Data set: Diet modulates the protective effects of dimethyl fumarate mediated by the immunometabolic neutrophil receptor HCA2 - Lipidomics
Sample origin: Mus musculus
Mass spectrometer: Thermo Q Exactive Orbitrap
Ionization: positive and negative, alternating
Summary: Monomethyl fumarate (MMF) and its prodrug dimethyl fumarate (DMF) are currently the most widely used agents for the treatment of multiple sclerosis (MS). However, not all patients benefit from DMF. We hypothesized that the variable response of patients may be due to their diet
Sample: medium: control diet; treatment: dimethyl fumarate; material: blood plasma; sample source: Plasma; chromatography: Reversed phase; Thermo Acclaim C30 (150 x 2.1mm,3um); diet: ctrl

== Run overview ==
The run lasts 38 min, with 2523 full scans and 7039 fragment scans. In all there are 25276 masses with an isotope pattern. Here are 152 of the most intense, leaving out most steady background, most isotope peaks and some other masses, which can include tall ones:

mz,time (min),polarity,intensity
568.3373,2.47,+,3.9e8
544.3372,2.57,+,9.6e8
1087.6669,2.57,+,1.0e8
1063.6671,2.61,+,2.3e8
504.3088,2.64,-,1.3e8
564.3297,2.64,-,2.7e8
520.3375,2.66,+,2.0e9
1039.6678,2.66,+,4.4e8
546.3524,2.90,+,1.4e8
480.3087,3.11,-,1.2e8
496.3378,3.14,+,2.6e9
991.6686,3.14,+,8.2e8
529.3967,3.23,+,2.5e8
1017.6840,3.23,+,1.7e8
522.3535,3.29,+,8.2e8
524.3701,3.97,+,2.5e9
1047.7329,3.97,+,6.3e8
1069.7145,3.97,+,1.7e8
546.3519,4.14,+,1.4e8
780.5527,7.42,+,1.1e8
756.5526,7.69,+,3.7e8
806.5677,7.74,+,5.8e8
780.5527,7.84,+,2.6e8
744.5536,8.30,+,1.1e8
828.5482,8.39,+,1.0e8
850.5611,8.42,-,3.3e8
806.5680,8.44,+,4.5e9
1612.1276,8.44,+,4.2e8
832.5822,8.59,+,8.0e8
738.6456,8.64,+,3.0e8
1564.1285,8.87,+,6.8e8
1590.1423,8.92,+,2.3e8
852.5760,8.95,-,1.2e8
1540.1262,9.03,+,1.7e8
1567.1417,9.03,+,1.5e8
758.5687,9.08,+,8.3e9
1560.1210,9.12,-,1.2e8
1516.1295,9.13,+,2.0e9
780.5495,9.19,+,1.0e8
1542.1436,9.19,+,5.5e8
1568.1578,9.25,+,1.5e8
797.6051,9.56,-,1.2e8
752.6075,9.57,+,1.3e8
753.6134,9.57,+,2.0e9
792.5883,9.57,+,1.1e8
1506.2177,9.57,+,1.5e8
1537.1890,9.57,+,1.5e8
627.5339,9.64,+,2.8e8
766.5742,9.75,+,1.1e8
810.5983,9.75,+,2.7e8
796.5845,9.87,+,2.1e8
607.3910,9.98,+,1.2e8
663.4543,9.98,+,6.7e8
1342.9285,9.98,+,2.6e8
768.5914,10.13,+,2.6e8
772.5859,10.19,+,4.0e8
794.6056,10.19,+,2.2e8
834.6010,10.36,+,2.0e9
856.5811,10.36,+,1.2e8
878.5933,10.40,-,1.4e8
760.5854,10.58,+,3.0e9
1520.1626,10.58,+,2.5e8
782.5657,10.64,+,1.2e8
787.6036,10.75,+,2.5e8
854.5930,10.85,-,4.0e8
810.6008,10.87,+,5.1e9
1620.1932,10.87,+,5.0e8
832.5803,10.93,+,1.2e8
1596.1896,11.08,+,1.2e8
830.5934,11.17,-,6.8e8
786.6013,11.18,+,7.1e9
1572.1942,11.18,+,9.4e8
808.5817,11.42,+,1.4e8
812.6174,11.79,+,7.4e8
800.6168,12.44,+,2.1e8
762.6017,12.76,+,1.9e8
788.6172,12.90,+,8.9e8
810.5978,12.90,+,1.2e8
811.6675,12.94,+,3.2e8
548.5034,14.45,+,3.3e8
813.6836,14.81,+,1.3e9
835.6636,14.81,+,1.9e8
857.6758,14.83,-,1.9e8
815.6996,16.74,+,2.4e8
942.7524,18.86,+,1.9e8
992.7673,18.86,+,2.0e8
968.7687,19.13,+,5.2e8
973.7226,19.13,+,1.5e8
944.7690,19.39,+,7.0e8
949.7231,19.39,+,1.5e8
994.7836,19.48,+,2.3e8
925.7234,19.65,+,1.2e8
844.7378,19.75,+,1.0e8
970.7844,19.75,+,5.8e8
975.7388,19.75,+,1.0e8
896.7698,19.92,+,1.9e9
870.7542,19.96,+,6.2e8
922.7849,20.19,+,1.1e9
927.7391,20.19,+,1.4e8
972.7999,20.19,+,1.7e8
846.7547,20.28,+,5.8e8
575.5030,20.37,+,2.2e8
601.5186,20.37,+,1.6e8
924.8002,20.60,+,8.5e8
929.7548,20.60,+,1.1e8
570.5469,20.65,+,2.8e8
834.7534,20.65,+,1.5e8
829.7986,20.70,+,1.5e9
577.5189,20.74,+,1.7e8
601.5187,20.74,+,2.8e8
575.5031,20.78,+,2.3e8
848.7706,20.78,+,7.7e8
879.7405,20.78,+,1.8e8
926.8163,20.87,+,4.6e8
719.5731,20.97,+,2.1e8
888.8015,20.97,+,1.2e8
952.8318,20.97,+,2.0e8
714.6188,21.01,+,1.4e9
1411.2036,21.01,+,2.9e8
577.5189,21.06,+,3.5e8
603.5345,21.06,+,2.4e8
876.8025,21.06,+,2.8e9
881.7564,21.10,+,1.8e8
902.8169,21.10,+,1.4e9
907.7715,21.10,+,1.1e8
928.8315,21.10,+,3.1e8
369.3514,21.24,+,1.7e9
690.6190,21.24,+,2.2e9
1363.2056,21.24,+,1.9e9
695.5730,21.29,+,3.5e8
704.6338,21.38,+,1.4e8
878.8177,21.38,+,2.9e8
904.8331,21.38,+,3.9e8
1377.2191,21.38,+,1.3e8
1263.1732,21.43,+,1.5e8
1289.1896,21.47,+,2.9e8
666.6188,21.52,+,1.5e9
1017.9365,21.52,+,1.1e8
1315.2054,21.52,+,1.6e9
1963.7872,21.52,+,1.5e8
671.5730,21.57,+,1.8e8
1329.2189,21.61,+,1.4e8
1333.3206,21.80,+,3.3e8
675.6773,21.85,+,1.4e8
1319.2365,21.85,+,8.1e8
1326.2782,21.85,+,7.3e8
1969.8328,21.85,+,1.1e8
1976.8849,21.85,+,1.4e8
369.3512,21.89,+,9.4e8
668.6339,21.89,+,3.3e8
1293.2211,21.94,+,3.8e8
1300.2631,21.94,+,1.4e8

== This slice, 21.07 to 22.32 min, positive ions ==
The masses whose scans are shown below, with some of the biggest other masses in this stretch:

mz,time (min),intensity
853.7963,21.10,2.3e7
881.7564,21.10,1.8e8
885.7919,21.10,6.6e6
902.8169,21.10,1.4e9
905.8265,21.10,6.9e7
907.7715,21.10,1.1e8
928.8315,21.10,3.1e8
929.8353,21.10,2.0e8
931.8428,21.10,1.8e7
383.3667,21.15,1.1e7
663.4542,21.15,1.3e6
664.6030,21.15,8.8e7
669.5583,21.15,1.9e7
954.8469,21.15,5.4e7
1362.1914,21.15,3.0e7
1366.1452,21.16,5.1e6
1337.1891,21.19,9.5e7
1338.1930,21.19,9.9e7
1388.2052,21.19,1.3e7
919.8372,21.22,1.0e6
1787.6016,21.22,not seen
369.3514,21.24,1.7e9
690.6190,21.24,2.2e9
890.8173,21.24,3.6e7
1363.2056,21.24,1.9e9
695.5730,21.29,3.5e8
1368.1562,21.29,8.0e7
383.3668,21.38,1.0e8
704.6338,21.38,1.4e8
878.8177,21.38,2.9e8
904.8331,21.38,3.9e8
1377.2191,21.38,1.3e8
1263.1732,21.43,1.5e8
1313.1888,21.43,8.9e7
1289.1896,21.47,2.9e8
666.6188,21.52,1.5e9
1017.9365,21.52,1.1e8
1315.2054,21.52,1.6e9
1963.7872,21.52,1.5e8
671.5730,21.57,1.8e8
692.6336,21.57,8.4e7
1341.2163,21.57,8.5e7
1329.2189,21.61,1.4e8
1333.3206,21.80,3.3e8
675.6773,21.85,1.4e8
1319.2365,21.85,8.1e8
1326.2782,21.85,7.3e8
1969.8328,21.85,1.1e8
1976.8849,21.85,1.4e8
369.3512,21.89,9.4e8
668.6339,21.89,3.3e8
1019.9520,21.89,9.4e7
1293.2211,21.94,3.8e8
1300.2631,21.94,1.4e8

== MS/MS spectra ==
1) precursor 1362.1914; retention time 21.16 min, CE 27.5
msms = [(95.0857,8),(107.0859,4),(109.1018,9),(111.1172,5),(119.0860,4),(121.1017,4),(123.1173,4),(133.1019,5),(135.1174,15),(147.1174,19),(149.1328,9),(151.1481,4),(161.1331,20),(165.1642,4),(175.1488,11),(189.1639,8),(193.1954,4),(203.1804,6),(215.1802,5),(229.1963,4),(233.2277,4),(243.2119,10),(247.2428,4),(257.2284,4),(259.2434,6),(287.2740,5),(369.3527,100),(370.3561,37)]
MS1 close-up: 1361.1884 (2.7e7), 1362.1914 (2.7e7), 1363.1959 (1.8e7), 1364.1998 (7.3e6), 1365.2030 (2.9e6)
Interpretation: Small ions: 161.1331 C12H17+, 149.1328 C11H17+, 147.1174 C11H15+, 135.1174 C10H15+, 133.1019 C10H13+, 109.1018 C8H13+, 95.0857 C7H11+. No confident formula. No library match.

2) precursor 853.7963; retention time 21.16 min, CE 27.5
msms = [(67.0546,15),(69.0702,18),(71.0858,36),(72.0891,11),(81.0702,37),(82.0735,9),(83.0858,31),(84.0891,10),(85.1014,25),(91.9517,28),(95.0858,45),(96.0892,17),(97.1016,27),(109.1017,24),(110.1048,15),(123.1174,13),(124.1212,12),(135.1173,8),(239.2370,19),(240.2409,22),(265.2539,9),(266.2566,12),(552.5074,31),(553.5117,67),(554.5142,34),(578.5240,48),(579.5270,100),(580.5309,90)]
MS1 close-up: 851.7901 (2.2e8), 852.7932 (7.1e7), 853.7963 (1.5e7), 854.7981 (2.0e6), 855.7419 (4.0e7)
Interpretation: The ion is C52H105N2O6+. This ion alone may not settle the call. (p = 0.91).
Assigned peaks: 580.5309 = C36H70NO4+; 554.5142 = C34H68NO4+; 265.2539 = C18H33O+; 239.2370 = C16H31O+; 135.1173 = C10H15+; 123.1174 = C9H15+; 109.1017 = C8H13+; 97.1016 = C7H13+; 95.0858 = C7H11+; 85.1014 = C6H13+; 83.0858 = C6H11+; 81.0702 = C6H9+; 71.0858 = C5H11+; 69.0702 = C5H9+; 67.0546 = C5H7+

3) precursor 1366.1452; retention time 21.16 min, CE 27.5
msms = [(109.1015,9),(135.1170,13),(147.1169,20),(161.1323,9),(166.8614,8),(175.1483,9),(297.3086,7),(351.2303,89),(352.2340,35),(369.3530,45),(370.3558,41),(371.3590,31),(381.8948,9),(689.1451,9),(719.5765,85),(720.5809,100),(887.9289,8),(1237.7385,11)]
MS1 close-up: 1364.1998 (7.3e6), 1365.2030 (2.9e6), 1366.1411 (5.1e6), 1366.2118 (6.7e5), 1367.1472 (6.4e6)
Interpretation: Small ions: 161.1323 C12H17+, 147.1169 C11H15+, 135.1170 C10H15+, 109.1015 C8H13+. No confident formula. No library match.

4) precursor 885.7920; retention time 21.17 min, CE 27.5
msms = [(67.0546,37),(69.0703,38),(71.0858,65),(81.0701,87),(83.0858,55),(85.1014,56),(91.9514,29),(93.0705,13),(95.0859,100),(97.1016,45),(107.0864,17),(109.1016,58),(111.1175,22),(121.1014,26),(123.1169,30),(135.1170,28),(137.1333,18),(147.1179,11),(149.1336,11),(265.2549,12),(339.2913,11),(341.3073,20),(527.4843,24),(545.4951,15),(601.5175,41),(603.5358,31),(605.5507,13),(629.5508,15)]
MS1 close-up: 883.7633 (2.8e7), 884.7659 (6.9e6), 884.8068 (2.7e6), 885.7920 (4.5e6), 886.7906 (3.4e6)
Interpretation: Level 3: C57H104O6 | [M+H]+ | TG 54:3 or isomer. Compound class: triacylglycerol.
Assigned peaks: 603.5358 = C39H71O4+; 265.2549 = C18H33O+; 149.1336 = C11H17+; 135.1170 = C10H15+; 123.1169 = C9H15+; 121.1014 = C9H13+; 111.1175 = C8H15+; 109.1016 = C8H13+; 97.1016 = C7H13+; 95.0859 = C7H11+; 83.0858 = C6H11+; 81.0701 = C6H9+; 69.0703 = C5H9+; 67.0546 = C5H7+

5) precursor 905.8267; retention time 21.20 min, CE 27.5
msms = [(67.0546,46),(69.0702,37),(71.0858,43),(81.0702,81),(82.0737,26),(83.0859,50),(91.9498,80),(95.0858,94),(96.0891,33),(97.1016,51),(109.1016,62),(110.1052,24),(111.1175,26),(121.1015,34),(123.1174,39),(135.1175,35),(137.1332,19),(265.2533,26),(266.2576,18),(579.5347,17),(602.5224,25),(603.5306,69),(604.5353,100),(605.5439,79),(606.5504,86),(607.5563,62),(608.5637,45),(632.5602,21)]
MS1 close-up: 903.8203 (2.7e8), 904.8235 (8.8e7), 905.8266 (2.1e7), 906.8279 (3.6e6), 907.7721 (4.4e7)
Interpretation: The ion is C56H109N2O6+. This ion alone may not settle the call. (p = 0.94).
Assigned peaks: 632.5602 = C40H74NO4+; 608.5637 = C38H74NO4+; 606.5504 = C38H72NO4+; 605.5439 = C38H71NO4+•; 604.5353 = C38H70NO4+; 603.5306 = C34H71N2O6+; 579.5347 = C37H71O4+; 265.2533 = C18H33O+; 137.1332 = C10H17+; 135.1175 = C10H15+; 123.1174 = C9H15+; 121.1015 = C9H13+; 111.1175 = C8H15+; 109.1016 = C8H13+; 97.1016 = C7H13+; 95.0858 = C7H11+; 83.0859 = C6H11+; 81.0702 = C6H9+; 71.0858 = C5H11+; 69.0702 = C5H9+; 67.0546 = C5H7+

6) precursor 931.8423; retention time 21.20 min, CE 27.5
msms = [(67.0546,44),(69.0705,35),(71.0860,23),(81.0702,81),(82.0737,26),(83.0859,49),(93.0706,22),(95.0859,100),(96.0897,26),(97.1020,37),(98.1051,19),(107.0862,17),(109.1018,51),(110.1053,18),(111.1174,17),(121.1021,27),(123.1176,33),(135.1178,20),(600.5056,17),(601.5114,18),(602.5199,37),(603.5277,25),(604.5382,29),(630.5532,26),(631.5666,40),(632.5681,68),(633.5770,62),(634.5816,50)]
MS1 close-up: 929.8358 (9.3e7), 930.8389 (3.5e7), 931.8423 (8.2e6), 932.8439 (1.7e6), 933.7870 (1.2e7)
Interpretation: The ion is C58H111N2O6+. This ion alone may not settle the call. (p = 0.93).
Assigned peaks: 634.5816 = C40H76NO4+; 633.5770 = C36H77N2O6+; 603.5277 = C38H69NO4+•; 602.5199 = C38H68NO4+; 601.5114 = C38H67NO4+•; 135.1178 = C10H15+; 123.1176 = C9H15+; 121.1021 = C9H13+; 111.1174 = C8H15+; 109.1018 = C8H13+; 107.0862 = C8H11+; 97.1020 = C7H13+; 95.0859 = C7H11+; 93.0706 = C7H9+; 83.0859 = C6H11+; 81.0702 = C6H9+; 71.0860 = C5H11+; 69.0705 = C5H9+; 67.0546 = C5H7+

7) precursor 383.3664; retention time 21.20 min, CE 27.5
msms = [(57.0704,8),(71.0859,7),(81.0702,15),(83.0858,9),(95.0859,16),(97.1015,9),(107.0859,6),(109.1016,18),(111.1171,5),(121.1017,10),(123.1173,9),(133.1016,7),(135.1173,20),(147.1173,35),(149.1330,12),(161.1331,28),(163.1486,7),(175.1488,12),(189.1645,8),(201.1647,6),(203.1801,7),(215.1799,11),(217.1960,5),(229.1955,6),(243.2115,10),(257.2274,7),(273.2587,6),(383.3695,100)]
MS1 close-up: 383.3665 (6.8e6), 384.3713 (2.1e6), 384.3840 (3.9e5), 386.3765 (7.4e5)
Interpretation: The ion is C28H47+. (p = 1.00). Class: Steroids and steroid derivatives.
Assigned peaks: 383.3695 = C28H47+ precursor; 273.2587 = C20H33+; 257.2274 = C19H29+; 243.2115 = C18H27+; 229.1955 = C17H25+; 217.1960 = C16H25+; 215.1799 = C16H23+; 203.1801 = C15H23+; 201.1647 = C15H21+; 189.1645 = C14H21+; 175.1488 = C13H19+; 163.1486 = C12H19+; 161.1331 = C12H17+; 149.1330 = C11H17+; 147.1173 = C11H15+; 135.1173 = C10H15+; 133.1016 = C10H13+; 123.1173 = C9H15+; 121.1017 = C9H13+; 111.1171 = C8H15+; 109.1016 = C8H13+; 107.0859 = C8H11+; 97.1015 = C7H13+; 95.0859 = C7H11+; 83.0858 = C6H11+; 81.0702 = C6H9+; 71.0859 = C5H11+; 57.0704 = C4H9+
Candidates, with the chance of each: Campesterol, CC(C)C(C)CCC(C)C1CCC2C3CC=C4CC(O)CCC4(C)C3CCC12C as [M+H-H2O]+: 26%; 6alpha-hydroxycampestanol, CC(C)C(C)CCC(C)C1CCC2C3CC(O)C4CC(O)CCC4(C)C3CCC12C as [M+H-2H2O]+: 4%; other: 70%

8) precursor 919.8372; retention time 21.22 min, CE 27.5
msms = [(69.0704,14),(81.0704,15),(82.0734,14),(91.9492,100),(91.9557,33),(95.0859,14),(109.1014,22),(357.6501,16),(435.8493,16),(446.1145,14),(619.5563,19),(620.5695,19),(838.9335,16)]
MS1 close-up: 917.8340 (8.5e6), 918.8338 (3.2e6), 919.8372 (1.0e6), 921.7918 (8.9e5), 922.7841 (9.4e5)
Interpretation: Tentative composition C57H111N2O6+. This ion alone may not settle the call. Much of the strong signal is not assigned to this ion.

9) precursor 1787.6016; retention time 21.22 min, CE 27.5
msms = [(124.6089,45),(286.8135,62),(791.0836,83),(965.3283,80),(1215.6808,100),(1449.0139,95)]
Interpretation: The ion is C114H212NO12+. This ion alone may not settle the call. Much of the strong signal is not assigned to this ion.

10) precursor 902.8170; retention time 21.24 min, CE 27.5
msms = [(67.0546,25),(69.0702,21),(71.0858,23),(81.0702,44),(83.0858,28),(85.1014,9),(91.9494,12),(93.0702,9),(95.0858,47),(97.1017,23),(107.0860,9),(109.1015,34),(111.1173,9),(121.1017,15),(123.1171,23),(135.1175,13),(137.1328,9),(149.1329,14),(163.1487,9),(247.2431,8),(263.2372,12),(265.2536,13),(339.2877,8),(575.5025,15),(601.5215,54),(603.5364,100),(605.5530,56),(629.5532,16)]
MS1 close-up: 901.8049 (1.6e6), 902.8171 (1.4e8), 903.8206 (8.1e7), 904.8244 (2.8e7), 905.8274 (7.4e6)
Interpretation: Elutes with scan 4, and together they fit one molecule, C57H104O6, as [M+H]+ there and [M+NH4]+ here. Lipid: TG 54:3 (C57H104O6, [M+NH4]+).
Assigned peaks: 629.5532 = C41H73O4+; 605.5530 = C39H73O4+; 603.5364 = C39H71O4+; 601.5215 = C39H69O4+; 575.5025 = C37H67O4+; 265.2536 = C18H33O+; 263.2372 = C18H31O+; 247.2431 = C18H31+; 163.1487 = C12H19+; 149.1329 = C11H17+; 137.1328 = C10H17+; 135.1175 = C10H15+; 123.1171 = C9H15+; 121.1017 = C9H13+; 111.1173 = C8H15+; 109.1015 = C8H13+; 107.0860 = C8H11+; 97.1017 = C7H13+; 95.0858 = C7H11+; 93.0702 = C7H9+; 85.1014 = C6H13+; 83.0858 = C6H11+; 81.0702 = C6H9+; 71.0858 = C5H11+; 69.0702 = C5H9+; 67.0546 = C5H7+

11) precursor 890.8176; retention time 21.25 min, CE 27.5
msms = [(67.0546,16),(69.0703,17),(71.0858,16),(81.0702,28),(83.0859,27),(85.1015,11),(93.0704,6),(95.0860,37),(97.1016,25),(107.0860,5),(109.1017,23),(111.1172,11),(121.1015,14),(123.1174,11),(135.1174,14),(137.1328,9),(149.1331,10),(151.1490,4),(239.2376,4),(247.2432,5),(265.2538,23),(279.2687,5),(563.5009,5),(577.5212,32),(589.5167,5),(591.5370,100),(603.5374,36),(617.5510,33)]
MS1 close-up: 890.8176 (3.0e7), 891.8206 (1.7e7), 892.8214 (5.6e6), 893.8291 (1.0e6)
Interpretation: Level 3: TG 53:2 | C56H104O6 | [M+NH4]+.
Assigned peaks: 617.5510 = C40H73O4+; 603.5374 = C39H71O4+; 591.5370 = C38H71O4+; 577.5212 = C37H69O4+; 279.2687 = C19H35O+; 265.2538 = C18H33O+; 247.2432 = C18H31+; 239.2376 = C16H31O+; 151.1490 = C11H19+; 149.1331 = C11H17+; 137.1328 = C10H17+; 135.1174 = C10H15+; 123.1174 = C9H15+; 121.1015 = C9H13+; 111.1172 = C8H15+; 109.1017 = C8H13+; 107.0860 = C8H11+; 97.1016 = C7H13+; 95.0860 = C7H11+; 93.0704 = C7H9+; 85.1015 = C6H13+; 83.0859 = C6H11+; 81.0702 = C6H9+; 71.0858 = C5H11+; 69.0703 = C5H9+; 67.0546 = C5H7+

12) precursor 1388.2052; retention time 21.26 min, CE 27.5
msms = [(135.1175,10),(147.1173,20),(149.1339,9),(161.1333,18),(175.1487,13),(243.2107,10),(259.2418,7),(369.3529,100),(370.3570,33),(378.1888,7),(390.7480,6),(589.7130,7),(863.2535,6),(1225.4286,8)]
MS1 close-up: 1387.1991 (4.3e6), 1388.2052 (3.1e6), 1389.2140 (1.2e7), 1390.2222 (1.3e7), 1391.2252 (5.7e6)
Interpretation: Small ions: 161.1333 C12H17+, 149.1339 C11H17+, 147.1173 C11H15+, 135.1175 C10H15+. No confident formula. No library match.

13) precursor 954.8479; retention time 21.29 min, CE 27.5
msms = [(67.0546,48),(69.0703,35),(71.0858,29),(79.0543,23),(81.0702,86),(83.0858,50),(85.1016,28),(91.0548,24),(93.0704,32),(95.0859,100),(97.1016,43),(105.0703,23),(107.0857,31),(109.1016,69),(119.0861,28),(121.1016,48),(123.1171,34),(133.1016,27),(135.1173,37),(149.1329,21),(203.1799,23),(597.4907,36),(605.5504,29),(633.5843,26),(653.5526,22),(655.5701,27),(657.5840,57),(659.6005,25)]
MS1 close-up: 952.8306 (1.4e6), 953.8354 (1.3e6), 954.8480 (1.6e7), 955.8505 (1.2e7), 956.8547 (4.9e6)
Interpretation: triacylglycerol; TG 58:5; C61H108O6; [M+NH4]+. Sum composition; the individual chains are not resolved.
Assigned peaks: 659.6005 = C43H79O4+; 657.5840 = C43H77O4+; 655.5701 = C43H75O4+; 653.5526 = C43H73O4+; 633.5843 = C41H77O4+; 605.5504 = C39H73O4+; 597.4907 = C39H65O4+; 203.1799 = C15H23+; 149.1329 = C11H17+; 135.1173 = C10H15+; 133.1016 = C10H13+; 123.1171 = C9H15+; 121.1016 = C9H13+; 119.0861 = C9H11+; 109.1016 = C8H13+; 107.0857 = C8H11+; 105.0703 = C8H9+; 97.1016 = C7H13+; 95.0859 = C7H11+; 93.0704 = C7H9+; 91.0548 = C7H7+; 85.1016 = C6H13+; 83.0858 = C6H11+; 81.0702 = C6H9+; 79.0543 = C6H7+; 71.0858 = C5H11+; 69.0703 = C5H9+; 67.0546 = C5H7+

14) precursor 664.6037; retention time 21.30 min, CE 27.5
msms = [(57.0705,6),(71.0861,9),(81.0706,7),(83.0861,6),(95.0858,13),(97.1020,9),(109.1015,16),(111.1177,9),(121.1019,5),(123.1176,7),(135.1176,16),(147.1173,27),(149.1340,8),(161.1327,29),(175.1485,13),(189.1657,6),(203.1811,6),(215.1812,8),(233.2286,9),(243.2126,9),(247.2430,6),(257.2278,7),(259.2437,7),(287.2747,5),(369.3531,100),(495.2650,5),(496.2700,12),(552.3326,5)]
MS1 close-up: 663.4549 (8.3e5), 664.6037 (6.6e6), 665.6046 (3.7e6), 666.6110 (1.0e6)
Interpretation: Fragments are those of a cholesteryl ester. Mass fits CE 18:3, C45H74O2, as [M+NH4]+.
Assigned peaks: 369.3531 = C27H45+; 287.2747 = C21H35+; 259.2437 = C19H31+; 257.2278 = C19H29+; 247.2430 = C18H31+; 243.2126 = C18H27+; 233.2286 = C17H29+; 215.1812 = C16H23+; 203.1811 = C15H23+; 189.1657 = C14H21+; 175.1485 = C13H19+; 161.1327 = C12H17+; 149.1340 = C11H17+; 147.1173 = C11H15+; 135.1176 = C10H15+; 123.1176 = C9H15+; 121.1019 = C9H13+; 111.1177 = C8H15+; 109.1015 = C8H13+; 97.1020 = C7H13+; 95.0858 = C7H11+; 83.0861 = C6H11+; 81.0706 = C6H9+; 71.0861 = C5H11+; 57.0705 = C4H9+

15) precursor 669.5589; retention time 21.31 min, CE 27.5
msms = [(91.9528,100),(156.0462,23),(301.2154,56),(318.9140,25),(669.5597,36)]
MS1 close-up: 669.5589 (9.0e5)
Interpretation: Elutes with scan 14, and together they fit one molecule, C45H74O2, as [M+NH4]+ there and [M+Na]+ here. That would make the ion C45H74NaO2+.

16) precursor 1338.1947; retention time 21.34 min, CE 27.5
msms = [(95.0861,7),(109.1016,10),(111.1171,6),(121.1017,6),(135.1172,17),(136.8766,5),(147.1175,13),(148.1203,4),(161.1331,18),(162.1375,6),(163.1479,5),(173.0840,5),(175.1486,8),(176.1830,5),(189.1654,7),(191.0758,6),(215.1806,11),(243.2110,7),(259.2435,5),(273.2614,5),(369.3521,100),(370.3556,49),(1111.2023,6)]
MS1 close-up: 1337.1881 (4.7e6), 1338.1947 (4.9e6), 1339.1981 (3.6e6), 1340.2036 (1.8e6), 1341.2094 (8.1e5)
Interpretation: Small ions: 161.1331 C12H17+, 147.1175 C11H15+, 135.1172 C10H15+, 121.1017 C9H13+, 111.1171 C8H15+, 109.1016 C8H13+, 95.0861 C7H11+. No confident formula. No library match.

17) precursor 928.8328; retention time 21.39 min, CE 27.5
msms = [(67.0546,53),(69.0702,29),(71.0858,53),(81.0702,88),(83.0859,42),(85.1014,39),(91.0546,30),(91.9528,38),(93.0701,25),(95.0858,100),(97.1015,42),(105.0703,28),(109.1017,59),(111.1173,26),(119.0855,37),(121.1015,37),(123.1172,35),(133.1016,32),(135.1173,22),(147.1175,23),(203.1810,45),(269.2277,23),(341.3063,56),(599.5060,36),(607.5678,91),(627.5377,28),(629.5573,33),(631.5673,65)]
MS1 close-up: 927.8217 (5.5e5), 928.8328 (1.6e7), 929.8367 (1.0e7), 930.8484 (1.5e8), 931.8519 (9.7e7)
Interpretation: The ion is C59H110NO6+. (p = 0.99). Class: Glycerolipids.
Assigned peaks: 631.5673 = C41H75O4+; 627.5377 = C41H71O4+; 607.5678 = C39H75O4+; 599.5060 = C39H67O4+; 341.3063 = C21H41O3+; 269.2277 = C20H29+; 203.1810 = C15H23+; 147.1175 = C11H15+; 135.1173 = C10H15+; 133.1016 = C10H13+; 123.1172 = C9H15+; 121.1015 = C9H13+; 119.0855 = C9H11+; 111.1173 = C8H15+; 109.1017 = C8H13+; 105.0703 = C8H9+; 97.1015 = C7H13+; 95.0858 = C7H11+; 93.0701 = C7H9+; 91.0546 = C7H7+; 85.1014 = C6H13+; 83.0859 = C6H11+; 81.0702 = C6H9+; 71.0858 = C5H11+; 69.0702 = C5H9+; 67.0546 = C5H7+

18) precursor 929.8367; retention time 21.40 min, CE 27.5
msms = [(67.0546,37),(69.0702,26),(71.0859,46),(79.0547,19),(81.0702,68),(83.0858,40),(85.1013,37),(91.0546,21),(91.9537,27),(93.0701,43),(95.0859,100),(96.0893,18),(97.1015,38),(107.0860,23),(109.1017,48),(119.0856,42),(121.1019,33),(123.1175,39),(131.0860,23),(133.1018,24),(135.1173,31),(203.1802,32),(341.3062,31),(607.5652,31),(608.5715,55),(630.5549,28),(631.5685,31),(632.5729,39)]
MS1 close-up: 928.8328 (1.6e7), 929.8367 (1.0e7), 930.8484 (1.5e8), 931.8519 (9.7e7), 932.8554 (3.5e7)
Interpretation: Tentative composition C59H110NO6+.

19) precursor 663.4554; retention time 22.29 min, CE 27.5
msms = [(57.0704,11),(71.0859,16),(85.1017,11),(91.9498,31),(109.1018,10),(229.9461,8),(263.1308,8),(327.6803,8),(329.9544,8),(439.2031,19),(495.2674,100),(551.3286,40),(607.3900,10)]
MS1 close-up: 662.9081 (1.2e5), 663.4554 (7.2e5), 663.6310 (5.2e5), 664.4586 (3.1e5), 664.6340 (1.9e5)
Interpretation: [M+H]+ of C42H63O4P, probably Tris(2,4-di-tert-butylphenyl)phosphate, CC(C)(C)c1ccc(OP(=O)(Oc2ccc(C(C)(C)C)cc2C(C)(C)C)Oc2ccc(C(C)(C)C)cc2C(C)(C)C)c(C(C)(C)C)c1. (p = 0.73).
Assigned peaks: 607.3900 = C38H56O4P+; 551.3286 = C34H48O4P+; 495.2674 = C30H40O4P+; 439.2031 = C26H32O4P+; 109.1018 = C8H13+; 85.1017 = C6H13+; 71.0859 = C5H11+; 57.0704 = C4H9+ from *C(C)(C)C
Candidates for C42H63O4P [M+H]+, with the chance of each: Tris(2,4-di-tert-butylphenyl)phosphate, CC(C)(C)c1ccc(OP(=O)(Oc2ccc(C(C)(C)C)cc2C(C)(C)C)Oc2ccc(C(C)(C)C)cc2C(C)(C)C)c(C(C)(C)C)c1: 73%; tris(3,5-ditert-butylphenyl) phosphate, CC(C)(C)c1cc(OP(=O)(Oc2cc(C(C)(C)C)cc(C(C)(C)C)c2)Oc2cc(C(C)(C)C)cc(C(C)(C)C)c2)cc(C(C)(C)C)c1: 4%; other: 23%

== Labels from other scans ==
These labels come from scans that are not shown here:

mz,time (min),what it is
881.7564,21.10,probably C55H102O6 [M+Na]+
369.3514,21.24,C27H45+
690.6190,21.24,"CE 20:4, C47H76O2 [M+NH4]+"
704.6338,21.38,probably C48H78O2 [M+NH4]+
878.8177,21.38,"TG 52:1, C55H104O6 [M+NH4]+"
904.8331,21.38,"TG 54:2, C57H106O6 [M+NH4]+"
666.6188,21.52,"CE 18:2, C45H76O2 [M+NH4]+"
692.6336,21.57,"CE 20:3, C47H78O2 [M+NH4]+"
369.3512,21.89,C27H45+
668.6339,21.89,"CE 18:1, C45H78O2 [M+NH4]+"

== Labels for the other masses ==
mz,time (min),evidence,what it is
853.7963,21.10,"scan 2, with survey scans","probably an isotope peak of 850.7866, and not the ion that its scan alone suggests"
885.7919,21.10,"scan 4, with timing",probably [M+H]+ of the molecule that gives 902.8169 (TG 54:3)
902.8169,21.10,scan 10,"TG 54:3, C57H104O6 [M+NH4]+"
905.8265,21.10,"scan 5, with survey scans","probably an isotope peak of 902.8169, and not the ion that its scan alone suggests"
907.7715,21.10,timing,probably [M+Na]+ of the molecule that gives 902.8169 (TG 54:3)
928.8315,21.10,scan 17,C59H110NO6+
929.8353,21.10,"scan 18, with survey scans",probably an isotope peak of 928.8315
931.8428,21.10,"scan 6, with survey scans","probably an isotope peak of 928.8315, and not the ion that its scan alone suggests"
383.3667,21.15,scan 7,C28H47+
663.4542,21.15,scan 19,"likely Tris(2,4-di-tert-butylphenyl)phosphate, C42H63O4P [M+H]+, usually a lab contaminant"
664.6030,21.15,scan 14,"CE 18:3, C45H74O2 [M+NH4]+"
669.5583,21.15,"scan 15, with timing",probably [M+Na]+ of the molecule that gives 664.6030 (CE 18:3)
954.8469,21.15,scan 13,"TG 58:5, C61H108O6 [M+NH4]+"
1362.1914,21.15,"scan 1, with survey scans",probably an isotope peak of 1361.1882
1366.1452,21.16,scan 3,unassigned
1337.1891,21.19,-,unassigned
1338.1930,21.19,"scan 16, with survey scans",probably an isotope peak of 1337.1891
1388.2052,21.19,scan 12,unassigned
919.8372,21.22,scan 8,tentatively C57H111N2O6+ (the spectrum may be mixed)
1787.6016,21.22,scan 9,"probably C114H212NO12+ (the spectrum may be mixed) (not in the survey scan, so doubtful)"
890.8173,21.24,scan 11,"TG 53:2, C56H104O6 [M+NH4]+"
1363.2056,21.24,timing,probably [2M+NH4]+ of the molecule that gives 690.6190 (CE 20:4)
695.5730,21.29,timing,probably [M+Na]+ of the molecule that gives 690.6190 (CE 20:4)
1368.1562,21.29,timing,probably [2M+Na]+ of the molecule that gives 690.6190 (CE 20:4)
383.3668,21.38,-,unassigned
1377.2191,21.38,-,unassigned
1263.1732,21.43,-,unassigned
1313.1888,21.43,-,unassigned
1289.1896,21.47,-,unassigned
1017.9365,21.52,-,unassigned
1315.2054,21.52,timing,probably [2M+NH4]+ of the molecule that gives 666.6188 (CE 18:2)
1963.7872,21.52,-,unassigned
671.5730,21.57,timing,probably [M+Na]+ of the molecule that gives 666.6188 (CE 18:2)
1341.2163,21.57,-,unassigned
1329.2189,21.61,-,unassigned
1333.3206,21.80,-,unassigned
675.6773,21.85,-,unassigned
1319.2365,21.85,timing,probably [2M+NH4]+ of the molecule that gives 668.6339 (CE 18:1)
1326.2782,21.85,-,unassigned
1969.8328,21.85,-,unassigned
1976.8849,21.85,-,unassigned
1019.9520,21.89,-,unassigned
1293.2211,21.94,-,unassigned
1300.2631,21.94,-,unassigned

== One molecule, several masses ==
- At 21.10 min, 3 masses probably come from one molecule, TG 54:3 (C57H104O6): 902.8169 [M+NH4]+, 885.7919 [M+H]+ and 907.7715 [M+Na]+.
- At 21.15 min, 2 masses probably come from one molecule, CE 18:3 (C45H74O2): 664.6030 [M+NH4]+ and 669.5583 [M+Na]+.
- At 21.24 min, 4 masses probably come from one molecule, CE 20:4 (C47H76O2): 690.6190 [M+NH4]+, 695.5730 [M+Na]+, 1368.1562 [2M+Na]+ and 1363.2056 [2M+NH4]+.
- At 21.52 min, 3 masses probably come from one molecule, CE 18:2 (C45H76O2): 666.6188 [M+NH4]+, 671.5730 [M+Na]+ and 1315.2054 [2M+NH4]+.
- At 21.89 min, 2 masses probably come from one molecule, CE 18:1 (C45H78O2): 668.6339 [M+NH4]+ and 1319.2365 [2M+NH4]+.